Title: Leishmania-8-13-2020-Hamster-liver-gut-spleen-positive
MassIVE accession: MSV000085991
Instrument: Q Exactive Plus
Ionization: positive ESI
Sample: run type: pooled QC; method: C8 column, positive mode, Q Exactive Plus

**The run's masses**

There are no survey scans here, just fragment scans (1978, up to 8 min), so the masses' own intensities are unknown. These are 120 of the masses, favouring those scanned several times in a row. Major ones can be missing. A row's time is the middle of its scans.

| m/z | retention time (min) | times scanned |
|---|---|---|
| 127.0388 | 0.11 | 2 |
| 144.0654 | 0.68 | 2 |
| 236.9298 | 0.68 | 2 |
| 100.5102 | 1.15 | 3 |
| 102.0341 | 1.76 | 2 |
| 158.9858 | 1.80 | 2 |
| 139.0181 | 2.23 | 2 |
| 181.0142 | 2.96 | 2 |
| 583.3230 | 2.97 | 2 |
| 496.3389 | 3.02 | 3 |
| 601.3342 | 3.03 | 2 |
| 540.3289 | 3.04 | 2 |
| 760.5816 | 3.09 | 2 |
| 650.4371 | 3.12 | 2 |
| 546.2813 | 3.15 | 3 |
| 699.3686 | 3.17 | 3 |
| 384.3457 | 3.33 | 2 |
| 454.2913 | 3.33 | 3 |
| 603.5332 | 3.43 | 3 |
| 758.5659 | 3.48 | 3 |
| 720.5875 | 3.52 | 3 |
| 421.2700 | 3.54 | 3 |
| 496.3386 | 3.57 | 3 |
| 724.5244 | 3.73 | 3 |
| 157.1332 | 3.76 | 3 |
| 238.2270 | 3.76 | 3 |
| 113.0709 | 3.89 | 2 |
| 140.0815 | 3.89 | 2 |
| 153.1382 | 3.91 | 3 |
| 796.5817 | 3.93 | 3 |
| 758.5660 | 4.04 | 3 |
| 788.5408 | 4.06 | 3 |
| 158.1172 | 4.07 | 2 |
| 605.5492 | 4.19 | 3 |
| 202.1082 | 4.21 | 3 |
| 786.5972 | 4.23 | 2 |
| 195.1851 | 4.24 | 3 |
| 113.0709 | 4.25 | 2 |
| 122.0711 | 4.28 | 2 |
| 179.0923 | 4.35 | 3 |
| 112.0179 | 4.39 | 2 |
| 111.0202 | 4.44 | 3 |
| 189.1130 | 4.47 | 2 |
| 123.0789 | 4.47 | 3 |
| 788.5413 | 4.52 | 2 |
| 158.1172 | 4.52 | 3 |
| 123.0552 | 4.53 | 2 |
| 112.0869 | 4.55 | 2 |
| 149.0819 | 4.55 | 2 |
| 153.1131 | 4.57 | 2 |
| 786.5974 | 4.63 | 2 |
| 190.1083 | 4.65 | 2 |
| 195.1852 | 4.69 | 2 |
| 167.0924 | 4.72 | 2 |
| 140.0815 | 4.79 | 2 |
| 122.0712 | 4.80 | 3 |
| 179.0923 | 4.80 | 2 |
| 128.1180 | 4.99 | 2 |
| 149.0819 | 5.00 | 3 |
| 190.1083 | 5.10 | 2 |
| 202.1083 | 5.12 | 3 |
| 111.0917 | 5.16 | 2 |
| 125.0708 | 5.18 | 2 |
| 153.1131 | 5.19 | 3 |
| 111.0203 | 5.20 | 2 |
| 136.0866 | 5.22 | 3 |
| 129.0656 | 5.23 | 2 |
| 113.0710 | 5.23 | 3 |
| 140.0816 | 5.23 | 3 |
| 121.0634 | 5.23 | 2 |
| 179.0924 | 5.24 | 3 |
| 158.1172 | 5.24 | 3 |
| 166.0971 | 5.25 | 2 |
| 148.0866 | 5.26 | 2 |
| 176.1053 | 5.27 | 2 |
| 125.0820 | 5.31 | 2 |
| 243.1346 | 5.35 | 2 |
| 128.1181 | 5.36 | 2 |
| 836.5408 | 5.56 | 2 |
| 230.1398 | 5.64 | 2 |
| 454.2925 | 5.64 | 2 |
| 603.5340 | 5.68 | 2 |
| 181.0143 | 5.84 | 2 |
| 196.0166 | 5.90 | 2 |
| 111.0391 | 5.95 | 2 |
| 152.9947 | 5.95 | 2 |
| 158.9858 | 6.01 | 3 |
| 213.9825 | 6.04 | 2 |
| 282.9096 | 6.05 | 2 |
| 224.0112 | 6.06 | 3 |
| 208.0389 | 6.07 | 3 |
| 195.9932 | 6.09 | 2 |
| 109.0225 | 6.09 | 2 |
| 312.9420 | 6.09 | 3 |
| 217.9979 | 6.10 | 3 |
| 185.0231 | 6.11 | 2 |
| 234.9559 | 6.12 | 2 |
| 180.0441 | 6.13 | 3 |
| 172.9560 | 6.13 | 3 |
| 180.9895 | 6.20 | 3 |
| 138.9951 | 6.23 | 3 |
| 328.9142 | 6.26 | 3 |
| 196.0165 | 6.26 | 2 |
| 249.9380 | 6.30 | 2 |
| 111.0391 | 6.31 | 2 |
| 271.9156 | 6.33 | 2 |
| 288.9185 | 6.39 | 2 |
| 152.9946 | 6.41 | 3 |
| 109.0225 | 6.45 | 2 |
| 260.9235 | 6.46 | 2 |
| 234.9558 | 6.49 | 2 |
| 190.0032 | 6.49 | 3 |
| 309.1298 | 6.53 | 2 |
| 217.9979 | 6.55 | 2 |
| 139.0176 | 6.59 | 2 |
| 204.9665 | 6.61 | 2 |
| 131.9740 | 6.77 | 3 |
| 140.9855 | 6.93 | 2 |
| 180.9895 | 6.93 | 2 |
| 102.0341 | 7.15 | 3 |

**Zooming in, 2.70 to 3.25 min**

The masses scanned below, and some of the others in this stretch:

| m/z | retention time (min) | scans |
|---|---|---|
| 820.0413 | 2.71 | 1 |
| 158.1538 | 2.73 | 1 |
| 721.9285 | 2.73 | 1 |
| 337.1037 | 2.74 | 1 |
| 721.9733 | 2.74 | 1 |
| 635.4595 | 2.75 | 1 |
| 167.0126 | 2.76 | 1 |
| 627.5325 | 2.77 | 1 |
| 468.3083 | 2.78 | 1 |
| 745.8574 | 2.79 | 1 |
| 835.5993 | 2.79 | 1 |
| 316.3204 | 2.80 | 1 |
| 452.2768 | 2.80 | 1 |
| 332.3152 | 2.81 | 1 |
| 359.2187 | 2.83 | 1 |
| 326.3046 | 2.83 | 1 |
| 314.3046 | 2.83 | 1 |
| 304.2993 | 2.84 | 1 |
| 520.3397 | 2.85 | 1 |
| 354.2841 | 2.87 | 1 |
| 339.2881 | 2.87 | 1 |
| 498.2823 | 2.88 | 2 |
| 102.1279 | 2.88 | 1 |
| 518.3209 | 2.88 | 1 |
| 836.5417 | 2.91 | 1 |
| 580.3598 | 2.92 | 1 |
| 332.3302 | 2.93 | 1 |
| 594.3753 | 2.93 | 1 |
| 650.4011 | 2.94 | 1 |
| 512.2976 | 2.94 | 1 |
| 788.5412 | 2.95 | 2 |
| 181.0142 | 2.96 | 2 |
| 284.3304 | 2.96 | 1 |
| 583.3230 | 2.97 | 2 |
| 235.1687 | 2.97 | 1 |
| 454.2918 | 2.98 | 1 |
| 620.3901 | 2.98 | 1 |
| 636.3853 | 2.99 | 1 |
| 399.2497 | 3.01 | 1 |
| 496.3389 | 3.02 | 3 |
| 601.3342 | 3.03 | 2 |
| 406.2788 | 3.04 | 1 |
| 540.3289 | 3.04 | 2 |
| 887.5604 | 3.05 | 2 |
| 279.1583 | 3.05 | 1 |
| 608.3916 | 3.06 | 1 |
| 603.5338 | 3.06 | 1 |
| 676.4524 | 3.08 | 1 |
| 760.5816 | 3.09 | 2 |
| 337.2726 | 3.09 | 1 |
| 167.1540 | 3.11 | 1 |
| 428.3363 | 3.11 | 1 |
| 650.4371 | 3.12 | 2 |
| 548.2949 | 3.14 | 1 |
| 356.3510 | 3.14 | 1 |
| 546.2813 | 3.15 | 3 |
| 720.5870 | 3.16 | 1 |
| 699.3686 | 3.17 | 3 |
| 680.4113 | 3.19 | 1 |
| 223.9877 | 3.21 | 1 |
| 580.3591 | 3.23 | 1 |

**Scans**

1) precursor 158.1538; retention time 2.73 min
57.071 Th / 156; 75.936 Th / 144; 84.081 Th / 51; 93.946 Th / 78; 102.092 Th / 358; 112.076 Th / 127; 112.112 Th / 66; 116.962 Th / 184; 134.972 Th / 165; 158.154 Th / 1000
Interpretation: Best ion formula, uncertain: C9H20NO+.

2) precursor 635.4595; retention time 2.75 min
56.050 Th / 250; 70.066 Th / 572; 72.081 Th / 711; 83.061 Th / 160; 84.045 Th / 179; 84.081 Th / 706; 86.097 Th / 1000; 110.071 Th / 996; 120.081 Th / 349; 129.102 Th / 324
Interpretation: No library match. No formula scored well. Small ions: 120.081 C8H10N+, 110.071 C5H8N3+, 86.097 C5H12N+, 84.081 C5H10N+, 84.045 C4H6NO+, 83.061 C4H7N2+, 72.081 C4H10N+, 70.066 C4H8N+, 56.050 C3H6N+. Often a marker: 120.081 (phenylalanine immonium), 110.071 (histidine immonium), 86.097 (leucine or isoleucine immonium); isomers are possible.

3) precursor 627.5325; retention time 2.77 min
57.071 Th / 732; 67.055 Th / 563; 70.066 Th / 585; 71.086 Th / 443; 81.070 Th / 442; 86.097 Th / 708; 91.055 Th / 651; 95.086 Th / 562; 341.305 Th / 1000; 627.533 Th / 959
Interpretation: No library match. No formula scored well. Small ions: 95.086 C7H11+, 91.055 C7H7+, 86.097 C5H12N+, 81.070 C6H9+, 71.086 C5H11+, 70.066 C4H8N+, 67.055 C5H7+, 57.071 C4H9+. Often a marker: 91.055 (benzyl or tropylium), 70.066 (proline immonium); isomers are possible.

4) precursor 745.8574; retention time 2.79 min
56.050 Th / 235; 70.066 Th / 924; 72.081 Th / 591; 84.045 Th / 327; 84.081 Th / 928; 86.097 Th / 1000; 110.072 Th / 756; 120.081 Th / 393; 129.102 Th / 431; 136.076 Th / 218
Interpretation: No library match. No formula scored well. Small ions: 120.081 C8H10N+, 110.072 C5H8N3+, 86.097 C5H12N+, 84.081 C5H10N+, 84.045 C4H6NO+, 72.081 C4H10N+, 70.066 C4H8N+, 56.050 C3H6N+. Often a marker: 120.081 (phenylalanine immonium), 110.072 (histidine immonium), 84.081 (lysine or pipecolate immonium); isomers are possible.

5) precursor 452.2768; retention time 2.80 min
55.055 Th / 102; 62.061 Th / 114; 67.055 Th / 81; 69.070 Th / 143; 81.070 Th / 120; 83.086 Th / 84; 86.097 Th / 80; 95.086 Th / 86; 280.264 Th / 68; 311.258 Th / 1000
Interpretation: Fragments are those of a lysophosphatidylethanolamine. Mass fits LPE 16:1, C21H42NO7P, as [M+H]+. The chain is known only by its carbons and double bonds.
Peaks:
- 311.258 C19H35O3+
- 280.264 C18H34NO+
- 95.086 C7H11+
- 83.086 C6H11+
- 81.070 C6H9+
- 69.070 C5H9+
- 67.055 C5H7+
- 62.061 C2H8NO+
- 55.055 C4H7+

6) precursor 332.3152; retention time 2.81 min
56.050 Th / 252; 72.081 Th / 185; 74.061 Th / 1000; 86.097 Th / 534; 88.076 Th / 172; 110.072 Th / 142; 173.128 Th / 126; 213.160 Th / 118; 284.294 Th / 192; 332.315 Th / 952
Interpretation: Best ion formula, uncertain: C19H42NO3+. (p = 0.60).
Peaks:
- 332.315 precursor
- 284.294 C18H38NO+
- 88.076 C4H10NO+
- 86.097 C5H12N+
- 74.061 C3H8NO+
- 72.081 C4H10N+
- 56.050 C3H6N+

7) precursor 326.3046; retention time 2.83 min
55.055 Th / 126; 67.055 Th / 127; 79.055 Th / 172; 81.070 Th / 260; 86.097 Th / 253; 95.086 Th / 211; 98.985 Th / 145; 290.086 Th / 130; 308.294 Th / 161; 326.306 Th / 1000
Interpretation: The ion is C20H40NO2+. (p = 1.00).
Peaks:
- 326.306 precursor
- 308.294 C20H38NO+
- 95.086 C7H11+
- 86.097 C5H12N+
- 81.070 C6H9+
- 79.055 C6H7+
- 67.055 C5H7+
- 55.055 C4H7+

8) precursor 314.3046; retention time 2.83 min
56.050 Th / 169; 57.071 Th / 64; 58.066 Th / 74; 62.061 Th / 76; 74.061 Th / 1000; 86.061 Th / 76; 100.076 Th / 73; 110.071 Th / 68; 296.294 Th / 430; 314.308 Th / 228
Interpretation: C19H40NO2+; most likely C19H39NO2 as [M+H]+. No structure assigned. (p = 0.70).
Peaks:
- 314.308 precursor
- 296.294 C19H38NO+
- 100.076 C5H10NO+
- 86.061 C4H8NO+
- 74.061 C3H8NO+
- 62.061 C2H8NO+
- 58.066 C3H8N+
- 57.071 C4H9+
- 56.050 C3H6N+

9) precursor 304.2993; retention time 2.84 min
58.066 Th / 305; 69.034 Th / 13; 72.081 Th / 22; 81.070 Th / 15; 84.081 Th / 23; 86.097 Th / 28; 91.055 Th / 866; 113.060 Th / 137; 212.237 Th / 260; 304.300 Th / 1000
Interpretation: The ion is C21H38N+. (p = 1.00).
Peaks:
- 304.300 precursor
- 212.237 C14H30N+
- 91.055 C7H7+
- 58.066 C3H8N+

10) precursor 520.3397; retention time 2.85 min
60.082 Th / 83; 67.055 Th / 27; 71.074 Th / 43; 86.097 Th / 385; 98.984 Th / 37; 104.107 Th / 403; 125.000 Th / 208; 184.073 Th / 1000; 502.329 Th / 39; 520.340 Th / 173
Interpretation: Level 3: LPC 18:2 | C26H50NO7P | [M+H]+.
Peaks:
- 520.340 precursor
- 184.073 C5H15NO4P+
- 125.000 C2H6O4P+
- 104.107 C5H14NO+
- 86.097 C5H12N+
- 60.082 C3H10N+

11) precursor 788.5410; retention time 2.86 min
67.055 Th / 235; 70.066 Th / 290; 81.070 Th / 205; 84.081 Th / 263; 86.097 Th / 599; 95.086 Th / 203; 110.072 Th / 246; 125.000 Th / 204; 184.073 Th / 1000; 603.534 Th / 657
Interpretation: phosphatidylserine; PS 36:2; C42H78NO10P; [M+H]+.
Peaks:
- 603.534 C39H71O4+
- 95.086 C7H11+
- 84.081 C5H10N+
- 81.070 C6H9+
- 70.066 C4H8N+
- 67.055 C5H7+

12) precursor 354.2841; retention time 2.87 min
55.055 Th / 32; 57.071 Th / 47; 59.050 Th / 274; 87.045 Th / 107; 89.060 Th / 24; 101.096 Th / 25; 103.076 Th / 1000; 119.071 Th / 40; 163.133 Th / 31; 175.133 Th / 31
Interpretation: C17H40NO6+; most likely C17H36O6 as [M+NH4]+. No structure assigned. (p = 0.95).
Peaks:
- 103.076 C5H11O2+
- 87.045 C4H7O2+
- 59.050 C3H7O+
- 57.071 C4H9+
Possible structures for C17H36O6 [M+NH4]+ (probability):
- CCCCOCCOCCOCOCCOCCOCCCC 42%
- something else 58%

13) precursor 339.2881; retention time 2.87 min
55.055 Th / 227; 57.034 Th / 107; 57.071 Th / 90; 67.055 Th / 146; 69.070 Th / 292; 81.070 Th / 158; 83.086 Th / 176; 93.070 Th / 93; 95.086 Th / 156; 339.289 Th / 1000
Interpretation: C21H39O3+; most likely C21H40O4 as [M+H-H2O]+. No structure assigned. (p = 0.98).
Peaks:
- 339.289 precursor
- 95.086 C7H11+
- 93.070 C7H9+
- 83.086 C6H11+
- 81.070 C6H9+
- 69.070 C5H9+
- 67.055 C5H7+
- 57.071 C4H9+
- 57.034 C3H5O+
- 55.055 C4H7+

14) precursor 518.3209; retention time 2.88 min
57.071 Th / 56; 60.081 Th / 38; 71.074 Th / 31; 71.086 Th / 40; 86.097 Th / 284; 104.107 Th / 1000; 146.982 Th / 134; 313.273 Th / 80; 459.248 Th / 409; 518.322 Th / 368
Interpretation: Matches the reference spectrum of LPC 16:0: C24H50NO7P, ion [M+Na]+. Branching and the place of the chain on the backbone are not determined.
Peaks:
- 518.322 precursor
- 459.248 C21H41NaO7P+
- 313.273 C19H37O3+
- 146.982 C2H5NaO4P+
- 104.107 C5H14NO+
- 86.097 C5H12N+
- 71.086 C5H11+
- 60.081 C3H10N+
- 57.071 C4H9+

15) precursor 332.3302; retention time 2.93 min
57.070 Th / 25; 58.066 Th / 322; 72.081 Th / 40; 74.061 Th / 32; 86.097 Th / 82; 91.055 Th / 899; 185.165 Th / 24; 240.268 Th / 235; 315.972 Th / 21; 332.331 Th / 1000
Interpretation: [M]+ of C23H42N: Benzyl-dimethyl-tetradecylammonium, CCCCCCCCCCCCCC[N+](C)(C)Cc1ccccc1, or an isomer much like it. (p = 0.93). Likely class: Benzene and substituted derivatives.
Peaks:
- 332.331 precursor
- 240.268 C16H34N+
- 91.055 C7H7+
- 86.097 C5H12N+
- 72.081 C4H10N+
- 58.066 C3H8N+

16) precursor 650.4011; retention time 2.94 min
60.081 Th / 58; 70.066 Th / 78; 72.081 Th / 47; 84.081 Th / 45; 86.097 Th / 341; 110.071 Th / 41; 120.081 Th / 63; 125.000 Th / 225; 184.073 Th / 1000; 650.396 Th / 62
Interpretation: [M]+ of PC 24:2;O2, C32H61NO10P. (p = 0.93).
Peaks:
- 184.073 C5H15NO4P+
- 125.000 C2H6O4P+
- 120.081 C8H10N+
- 86.097 C5H12N+
- 84.081 C5H10N+
- 72.081 C4H10N+
- 70.066 C4H8N+
- 60.081 C3H10N+

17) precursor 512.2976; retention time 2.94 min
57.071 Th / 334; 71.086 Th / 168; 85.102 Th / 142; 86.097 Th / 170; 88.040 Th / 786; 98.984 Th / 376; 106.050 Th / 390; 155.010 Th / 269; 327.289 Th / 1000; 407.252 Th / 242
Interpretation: A weak lead: LPS 17:0, C23H46NO9P, [M+H]+. (p = 0.57).
Peaks:
- 327.289 C20H39O3+
- 155.010 C3H8O5P+
- 106.050 C3H8NO3+
- 98.984 H4O4P+
- 88.040 C3H6NO2+
- 86.097 C5H12N+
- 85.102 C6H13+
- 71.086 C5H11+
- 57.071 C4H9+

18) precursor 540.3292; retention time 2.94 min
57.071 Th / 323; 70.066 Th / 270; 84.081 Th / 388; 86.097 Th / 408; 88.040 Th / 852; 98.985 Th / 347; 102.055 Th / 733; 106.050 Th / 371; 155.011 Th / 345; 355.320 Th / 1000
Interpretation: The ion is C25H51NO9P+. (p = 0.96). Likely class: Glycerophospholipids.
Peaks:
- 155.011 C3H8O5P+
- 106.050 C3H8NO3+
- 102.055 C4H8NO2+
- 98.985 H4O4P+
- 88.040 C3H6NO2+
- 86.097 C5H12N+
- 84.081 C5H10N+
- 70.066 C4H8N+
- 57.071 C4H9+

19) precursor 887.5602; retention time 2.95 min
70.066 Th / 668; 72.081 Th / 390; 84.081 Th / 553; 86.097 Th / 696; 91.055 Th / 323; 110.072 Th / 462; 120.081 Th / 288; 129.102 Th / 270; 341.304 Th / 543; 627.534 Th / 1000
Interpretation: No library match. No formula scored well. Small ions: 120.081 C8H10N+, 110.072 C5H8N3+, 91.055 C7H7+, 86.097 C5H12N+, 84.081 C5H10N+, 72.081 C4H10N+, 70.066 C4H8N+. Often a marker: 120.081 (phenylalanine immonium), 110.072 (histidine immonium), 91.055 (benzyl or tropylium); isomers are possible.

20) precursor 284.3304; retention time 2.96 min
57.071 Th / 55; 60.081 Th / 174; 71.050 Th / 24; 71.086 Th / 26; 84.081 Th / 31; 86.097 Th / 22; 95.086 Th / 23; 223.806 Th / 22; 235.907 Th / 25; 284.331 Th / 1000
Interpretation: The ion is C19H42N+. (p = 1.00).
Peaks:
- 284.331 precursor
- 86.097 C5H12N+
- 71.086 C5H11+
- 60.081 C3H10N+
- 57.071 C4H9+

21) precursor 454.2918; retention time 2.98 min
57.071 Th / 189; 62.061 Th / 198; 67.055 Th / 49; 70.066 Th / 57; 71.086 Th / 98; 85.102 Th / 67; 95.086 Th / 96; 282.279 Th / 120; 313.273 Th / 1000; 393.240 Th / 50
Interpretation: Fragments are those of a lysophosphatidylethanolamine. Mass fits LPE 16:0, C21H44NO7P, as [M+H]+.
Peaks:
- 393.240 C19H38O6P+
- 313.273 C19H37O3+
- 282.279 C18H36NO+
- 95.086 C7H11+
- 85.102 C6H13+
- 71.086 C5H11+
- 70.066 C4H8N+
- 67.055 C5H7+
- 62.061 C2H8NO+
- 57.071 C4H9+

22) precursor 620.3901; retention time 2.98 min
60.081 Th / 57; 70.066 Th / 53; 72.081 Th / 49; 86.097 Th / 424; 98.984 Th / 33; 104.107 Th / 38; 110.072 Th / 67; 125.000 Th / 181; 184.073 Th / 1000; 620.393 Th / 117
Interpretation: The ion is C31H59NO9P+. (p = 0.99). Likely class: Glycerophospholipids.
Peaks:
- 620.393 precursor
- 184.073 C5H15NO4P+
- 125.000 C2H6O4P+
- 86.097 C5H12N+
- 72.081 C4H10N+
- 70.066 C4H8N+
- 60.081 C3H10N+

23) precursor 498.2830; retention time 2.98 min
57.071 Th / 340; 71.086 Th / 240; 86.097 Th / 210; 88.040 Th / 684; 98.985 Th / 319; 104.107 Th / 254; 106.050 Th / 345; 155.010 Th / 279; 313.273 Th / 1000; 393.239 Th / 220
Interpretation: A weak lead: LPS 16:0, C22H44NO9P, [M+H]+. (p = 0.60).
Peaks:
- 313.273 C19H37O3+
- 155.010 C3H8O5P+
- 106.050 C3H8NO3+
- 104.107 C5H14NO+
- 98.985 H4O4P+
- 88.040 C3H6NO2+
- 86.097 C5H12N+
- 71.086 C5H11+
- 57.071 C4H9+

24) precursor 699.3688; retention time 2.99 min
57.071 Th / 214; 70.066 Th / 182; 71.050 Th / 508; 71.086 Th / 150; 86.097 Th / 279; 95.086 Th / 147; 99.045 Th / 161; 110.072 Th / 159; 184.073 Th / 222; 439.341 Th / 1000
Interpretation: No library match. Tentative formulas, best first: C41H49F2N4O4+ 0.37; C34H55N2O13+ 0.09. Small ions: 110.072 C5H8N3+, 99.045 C5H7O2+, 95.086 C7H11+, 86.097 C5H12N+, 71.086 C5H11+, 71.050 C4H7O+, 70.066 C4H8N+, 57.071 C4H9+. Often a marker: 110.072 (histidine immonium), 70.066 (proline immonium); isomers are possible.

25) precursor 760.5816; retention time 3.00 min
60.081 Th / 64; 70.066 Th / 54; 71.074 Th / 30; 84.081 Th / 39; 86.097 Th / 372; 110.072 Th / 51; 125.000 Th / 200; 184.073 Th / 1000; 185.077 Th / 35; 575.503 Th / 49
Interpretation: Level 3: PC 34:1 | C42H82NO8P | [M+H]+.
Peaks:
- 575.503 C37H67O4+
- 184.073 C5H15NO4P+
- 125.000 C2H6O4P+
- 86.097 C5H12N+
- 70.066 C4H8N+
- 60.081 C3H10N+

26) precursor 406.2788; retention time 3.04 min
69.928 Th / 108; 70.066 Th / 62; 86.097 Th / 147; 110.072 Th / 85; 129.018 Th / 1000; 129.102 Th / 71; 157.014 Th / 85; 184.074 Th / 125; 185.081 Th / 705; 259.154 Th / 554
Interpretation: C20H40NO7+; most likely C20H36O7 as [M+NH4]+. No structure assigned. (p = 0.96).
Peaks:
- 259.154 C13H23O5+
- 185.081 C9H13O4+
- 157.014 C6H5O5+
- 129.018 C5H5O4+
Possible structures for C20H36O7 [M+NH4]+ (probability):
- CCCCCCOC(=O)C(O)(CC(=O)OCCCC)CC(=O)OCCCC 28%
- CCCCCCOC(=O)CC(O)(CC(=O)OCCCC)C(=O)OCCCC (in silico) 15%
- tributyl 2-ethoxypropane-1,2,3-tricarboxylate, CCCCOC(=O)CC(CC(=O)OCCCC)(OCC)C(=O)OCCCC 4%
- something else 53%

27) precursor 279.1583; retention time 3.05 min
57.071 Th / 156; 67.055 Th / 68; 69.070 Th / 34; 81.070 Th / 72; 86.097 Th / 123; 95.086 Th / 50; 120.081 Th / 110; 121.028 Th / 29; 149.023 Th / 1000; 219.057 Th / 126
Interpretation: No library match. No formula scored well. Small ions: 120.081 C8H10N+, 86.097 C5H12N+, 81.070 C6H9+, 67.055 C5H7+, 57.071 C4H9+.

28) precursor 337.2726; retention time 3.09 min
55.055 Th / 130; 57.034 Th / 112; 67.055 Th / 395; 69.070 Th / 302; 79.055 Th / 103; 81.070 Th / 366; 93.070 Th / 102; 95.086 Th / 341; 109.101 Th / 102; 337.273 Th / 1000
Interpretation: Level 4: C21H37O3+.
Peaks:
- 337.273 precursor
- 109.101 C8H13+
- 95.086 C7H11+
- 93.070 C7H9+
- 81.070 C6H9+
- 79.055 C6H7+
- 69.070 C5H9+
- 67.055 C5H7+
- 57.034 C3H5O+
- 55.055 C4H7+

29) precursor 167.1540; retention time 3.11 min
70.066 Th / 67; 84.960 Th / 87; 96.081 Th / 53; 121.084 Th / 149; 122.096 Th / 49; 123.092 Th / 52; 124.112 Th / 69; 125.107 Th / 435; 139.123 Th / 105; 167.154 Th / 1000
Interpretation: The ion is C10H19N2+. (p = 0.99).
Peaks:
- 167.154 precursor
- 139.123 C8H15N2+
- 125.107 C7H13N2+
- 124.112 C8H14N+
- 123.092 C7H11N2+
- 122.096 C8H12N+
- 96.081 C6H10N+
- 70.066 C4H8N+

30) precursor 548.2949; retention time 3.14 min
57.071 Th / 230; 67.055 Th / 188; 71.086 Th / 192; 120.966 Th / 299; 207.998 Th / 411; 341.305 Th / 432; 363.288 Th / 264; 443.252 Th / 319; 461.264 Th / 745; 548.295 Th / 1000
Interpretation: The ion is C24H48NNaO9P+. (p = 0.98).
Peaks:
- 548.295 precursor
- 363.288 C21H40NaO3+
- 341.305 C21H41O3+
- 207.998 C3H8NNaO6P+
- 71.086 C5H11+
- 67.055 C5H7+
- 57.071 C4H9+

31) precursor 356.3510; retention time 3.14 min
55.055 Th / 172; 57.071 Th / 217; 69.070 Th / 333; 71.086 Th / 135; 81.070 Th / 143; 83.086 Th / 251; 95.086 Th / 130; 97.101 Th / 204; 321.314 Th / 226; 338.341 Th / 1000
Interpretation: The ion is C22H46NO2+. (p = 1.00). Likely class: Fatty Acyls.
Peaks:
- 338.341 C22H44NO+
- 321.314 C22H41O+
- 97.101 C7H13+
- 95.086 C7H11+
- 83.086 C6H11+
- 81.070 C6H9+
- 71.086 C5H11+
- 69.070 C5H9+
- 57.071 C4H9+
- 55.055 C4H7+

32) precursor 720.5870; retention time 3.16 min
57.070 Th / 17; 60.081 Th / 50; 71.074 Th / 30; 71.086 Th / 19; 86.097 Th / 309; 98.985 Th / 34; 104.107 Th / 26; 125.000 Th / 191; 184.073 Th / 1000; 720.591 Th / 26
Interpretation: ether phosphatidylcholine; PC O-32:0; C40H82NO7P; [M+H]+. Only the total of carbons and double bonds is known.
Peaks:
- 720.591 precursor
- 184.073 C5H15NO4P+
- 125.000 C2H6O4P+
- 86.097 C5H12N+
- 60.081 C3H10N+

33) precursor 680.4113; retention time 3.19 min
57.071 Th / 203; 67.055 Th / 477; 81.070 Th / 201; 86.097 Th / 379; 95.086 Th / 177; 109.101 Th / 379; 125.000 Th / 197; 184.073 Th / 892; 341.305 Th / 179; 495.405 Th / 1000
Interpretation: A weak lead: PS 27:1;O, C33H62NO11P, [M+H]+. (p = 0.68).
Peaks:
- 495.405 C30H55O5+
- 341.305 C21H41O3+
- 184.073 C5H15NO4P+
- 125.000 C2H6O4P+
- 109.101 C8H13+
- 95.086 C7H11+
- 86.097 C5H12N+
- 81.070 C6H9+
- 67.055 C5H7+
- 57.071 C4H9+

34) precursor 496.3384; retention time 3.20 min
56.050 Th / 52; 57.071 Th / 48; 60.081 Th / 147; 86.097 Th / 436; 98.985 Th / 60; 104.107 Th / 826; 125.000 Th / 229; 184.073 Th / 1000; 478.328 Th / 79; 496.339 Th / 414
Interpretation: lysophosphatidylcholine; LPC 16:0; C24H50NO7P; [M+H]+.
Peaks:
- 496.339 precursor
- 184.073 C5H15NO4P+
- 125.000 C2H6O4P+
- 104.107 C5H14NO+
- 98.985 H4O4P+
- 86.097 C5H12N+
- 60.081 C3H10N+
- 57.071 C4H9+
- 56.050 C3H6N+

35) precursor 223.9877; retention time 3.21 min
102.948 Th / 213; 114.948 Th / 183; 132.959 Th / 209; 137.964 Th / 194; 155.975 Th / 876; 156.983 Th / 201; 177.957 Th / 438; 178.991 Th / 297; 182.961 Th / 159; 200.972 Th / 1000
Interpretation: Likely inorganic or metal-containing ion. (p = 0.80)

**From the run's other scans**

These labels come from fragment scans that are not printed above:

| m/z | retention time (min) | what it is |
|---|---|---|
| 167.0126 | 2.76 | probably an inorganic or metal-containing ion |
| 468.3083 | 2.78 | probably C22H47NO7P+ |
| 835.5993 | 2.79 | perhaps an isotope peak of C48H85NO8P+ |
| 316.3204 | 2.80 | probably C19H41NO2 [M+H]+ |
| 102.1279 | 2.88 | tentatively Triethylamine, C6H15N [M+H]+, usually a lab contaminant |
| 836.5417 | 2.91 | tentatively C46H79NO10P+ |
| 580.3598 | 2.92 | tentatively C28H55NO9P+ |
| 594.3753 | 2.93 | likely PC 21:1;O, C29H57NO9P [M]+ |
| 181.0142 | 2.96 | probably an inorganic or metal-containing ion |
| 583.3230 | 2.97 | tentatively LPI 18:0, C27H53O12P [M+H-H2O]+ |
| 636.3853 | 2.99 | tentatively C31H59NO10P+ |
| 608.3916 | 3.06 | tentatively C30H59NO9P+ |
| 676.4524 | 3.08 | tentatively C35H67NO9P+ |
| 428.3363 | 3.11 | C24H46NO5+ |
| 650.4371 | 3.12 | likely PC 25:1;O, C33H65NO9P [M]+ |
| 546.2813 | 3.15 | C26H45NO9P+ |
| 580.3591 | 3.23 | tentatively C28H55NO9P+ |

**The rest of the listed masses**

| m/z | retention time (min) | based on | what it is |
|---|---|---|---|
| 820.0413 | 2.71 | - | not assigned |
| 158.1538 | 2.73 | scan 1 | tentatively C9H20NO+ |
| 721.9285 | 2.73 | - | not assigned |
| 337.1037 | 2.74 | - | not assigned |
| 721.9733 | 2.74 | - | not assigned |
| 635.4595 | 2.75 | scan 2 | not assigned |
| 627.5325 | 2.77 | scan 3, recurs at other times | not assigned (perhaps background, or a peak's tail) |
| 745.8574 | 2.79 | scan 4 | not assigned |
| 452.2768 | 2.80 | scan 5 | LPE 16:1, C21H42NO7P [M+H]+ |
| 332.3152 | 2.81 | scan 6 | tentatively C19H42NO3+ |
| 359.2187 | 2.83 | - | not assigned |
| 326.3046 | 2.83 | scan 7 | C20H40NO2+ |
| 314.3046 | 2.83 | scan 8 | probably C19H39NO2 [M+H]+ |
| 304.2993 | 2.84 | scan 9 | C21H38N+ |
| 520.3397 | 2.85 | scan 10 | LPC 18:2, C26H50NO7P [M+H]+ |
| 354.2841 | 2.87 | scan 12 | probably C17H36O6 [M+NH4]+ |
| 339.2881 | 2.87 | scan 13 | probably C21H40O4 [M+H-H2O]+ |
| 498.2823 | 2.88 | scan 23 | tentatively LPS 16:0, C22H44NO9P [M+H]+ |
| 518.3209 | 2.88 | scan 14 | putatively LPC 16:0, C24H50NO7P [M+Na]+ |
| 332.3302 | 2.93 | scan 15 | Benzyl-dimethyl-tetradecylammonium or an isomer, C23H42N [M]+, usually a lab contaminant |
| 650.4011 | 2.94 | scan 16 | PC 24:2;O2, C32H61NO10P [M]+ |
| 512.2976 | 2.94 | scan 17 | tentatively LPS 17:0, C23H46NO9P [M+H]+ |
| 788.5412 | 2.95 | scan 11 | PS 36:2, C42H78NO10P [M+H]+ |
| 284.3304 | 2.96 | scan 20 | C19H42N+ |
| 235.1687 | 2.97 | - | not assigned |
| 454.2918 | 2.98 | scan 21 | LPE 16:0, C21H44NO7P [M+H]+ |
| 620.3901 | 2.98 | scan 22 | C31H59NO9P+ |
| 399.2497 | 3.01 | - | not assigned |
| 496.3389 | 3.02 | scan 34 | LPC 16:0, C24H50NO7P [M+H]+ |
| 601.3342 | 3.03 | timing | probably [M+H]+ of the molecule that gives 583.3230 (tentatively LPI 18:0) |
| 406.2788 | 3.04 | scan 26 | probably C20H36O7 [M+NH4]+ |
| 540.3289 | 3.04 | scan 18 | C25H51NO9P+ |
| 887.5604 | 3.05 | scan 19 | not assigned |
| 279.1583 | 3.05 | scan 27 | not assigned |
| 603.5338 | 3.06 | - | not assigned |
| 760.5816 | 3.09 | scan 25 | PC 34:1, C42H82NO8P [M+H]+ |
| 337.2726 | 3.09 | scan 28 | C21H37O3+ |
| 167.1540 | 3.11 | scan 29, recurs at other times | C10H19N2+ (perhaps background, or a peak's tail) |
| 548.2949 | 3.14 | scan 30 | C24H48NNaO9P+ |
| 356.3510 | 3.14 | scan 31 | C22H46NO2+ |
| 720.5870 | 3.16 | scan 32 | PC O-32:0, C40H82NO7P [M+H]+ |
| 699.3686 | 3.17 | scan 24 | not assigned |
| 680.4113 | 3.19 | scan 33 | tentatively PS 27:1;O, C33H62NO11P [M+H]+ |
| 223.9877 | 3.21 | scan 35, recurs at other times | probably an inorganic or metal-containing ion (perhaps background, or a peak's tail) |

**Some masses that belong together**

- At 2.97 min, 2 masses probably come from one molecule, tentatively LPI 18:0 (C27H53O12P): 583.3230 [M+H-H2O]+ and 601.3342 [M+H]+.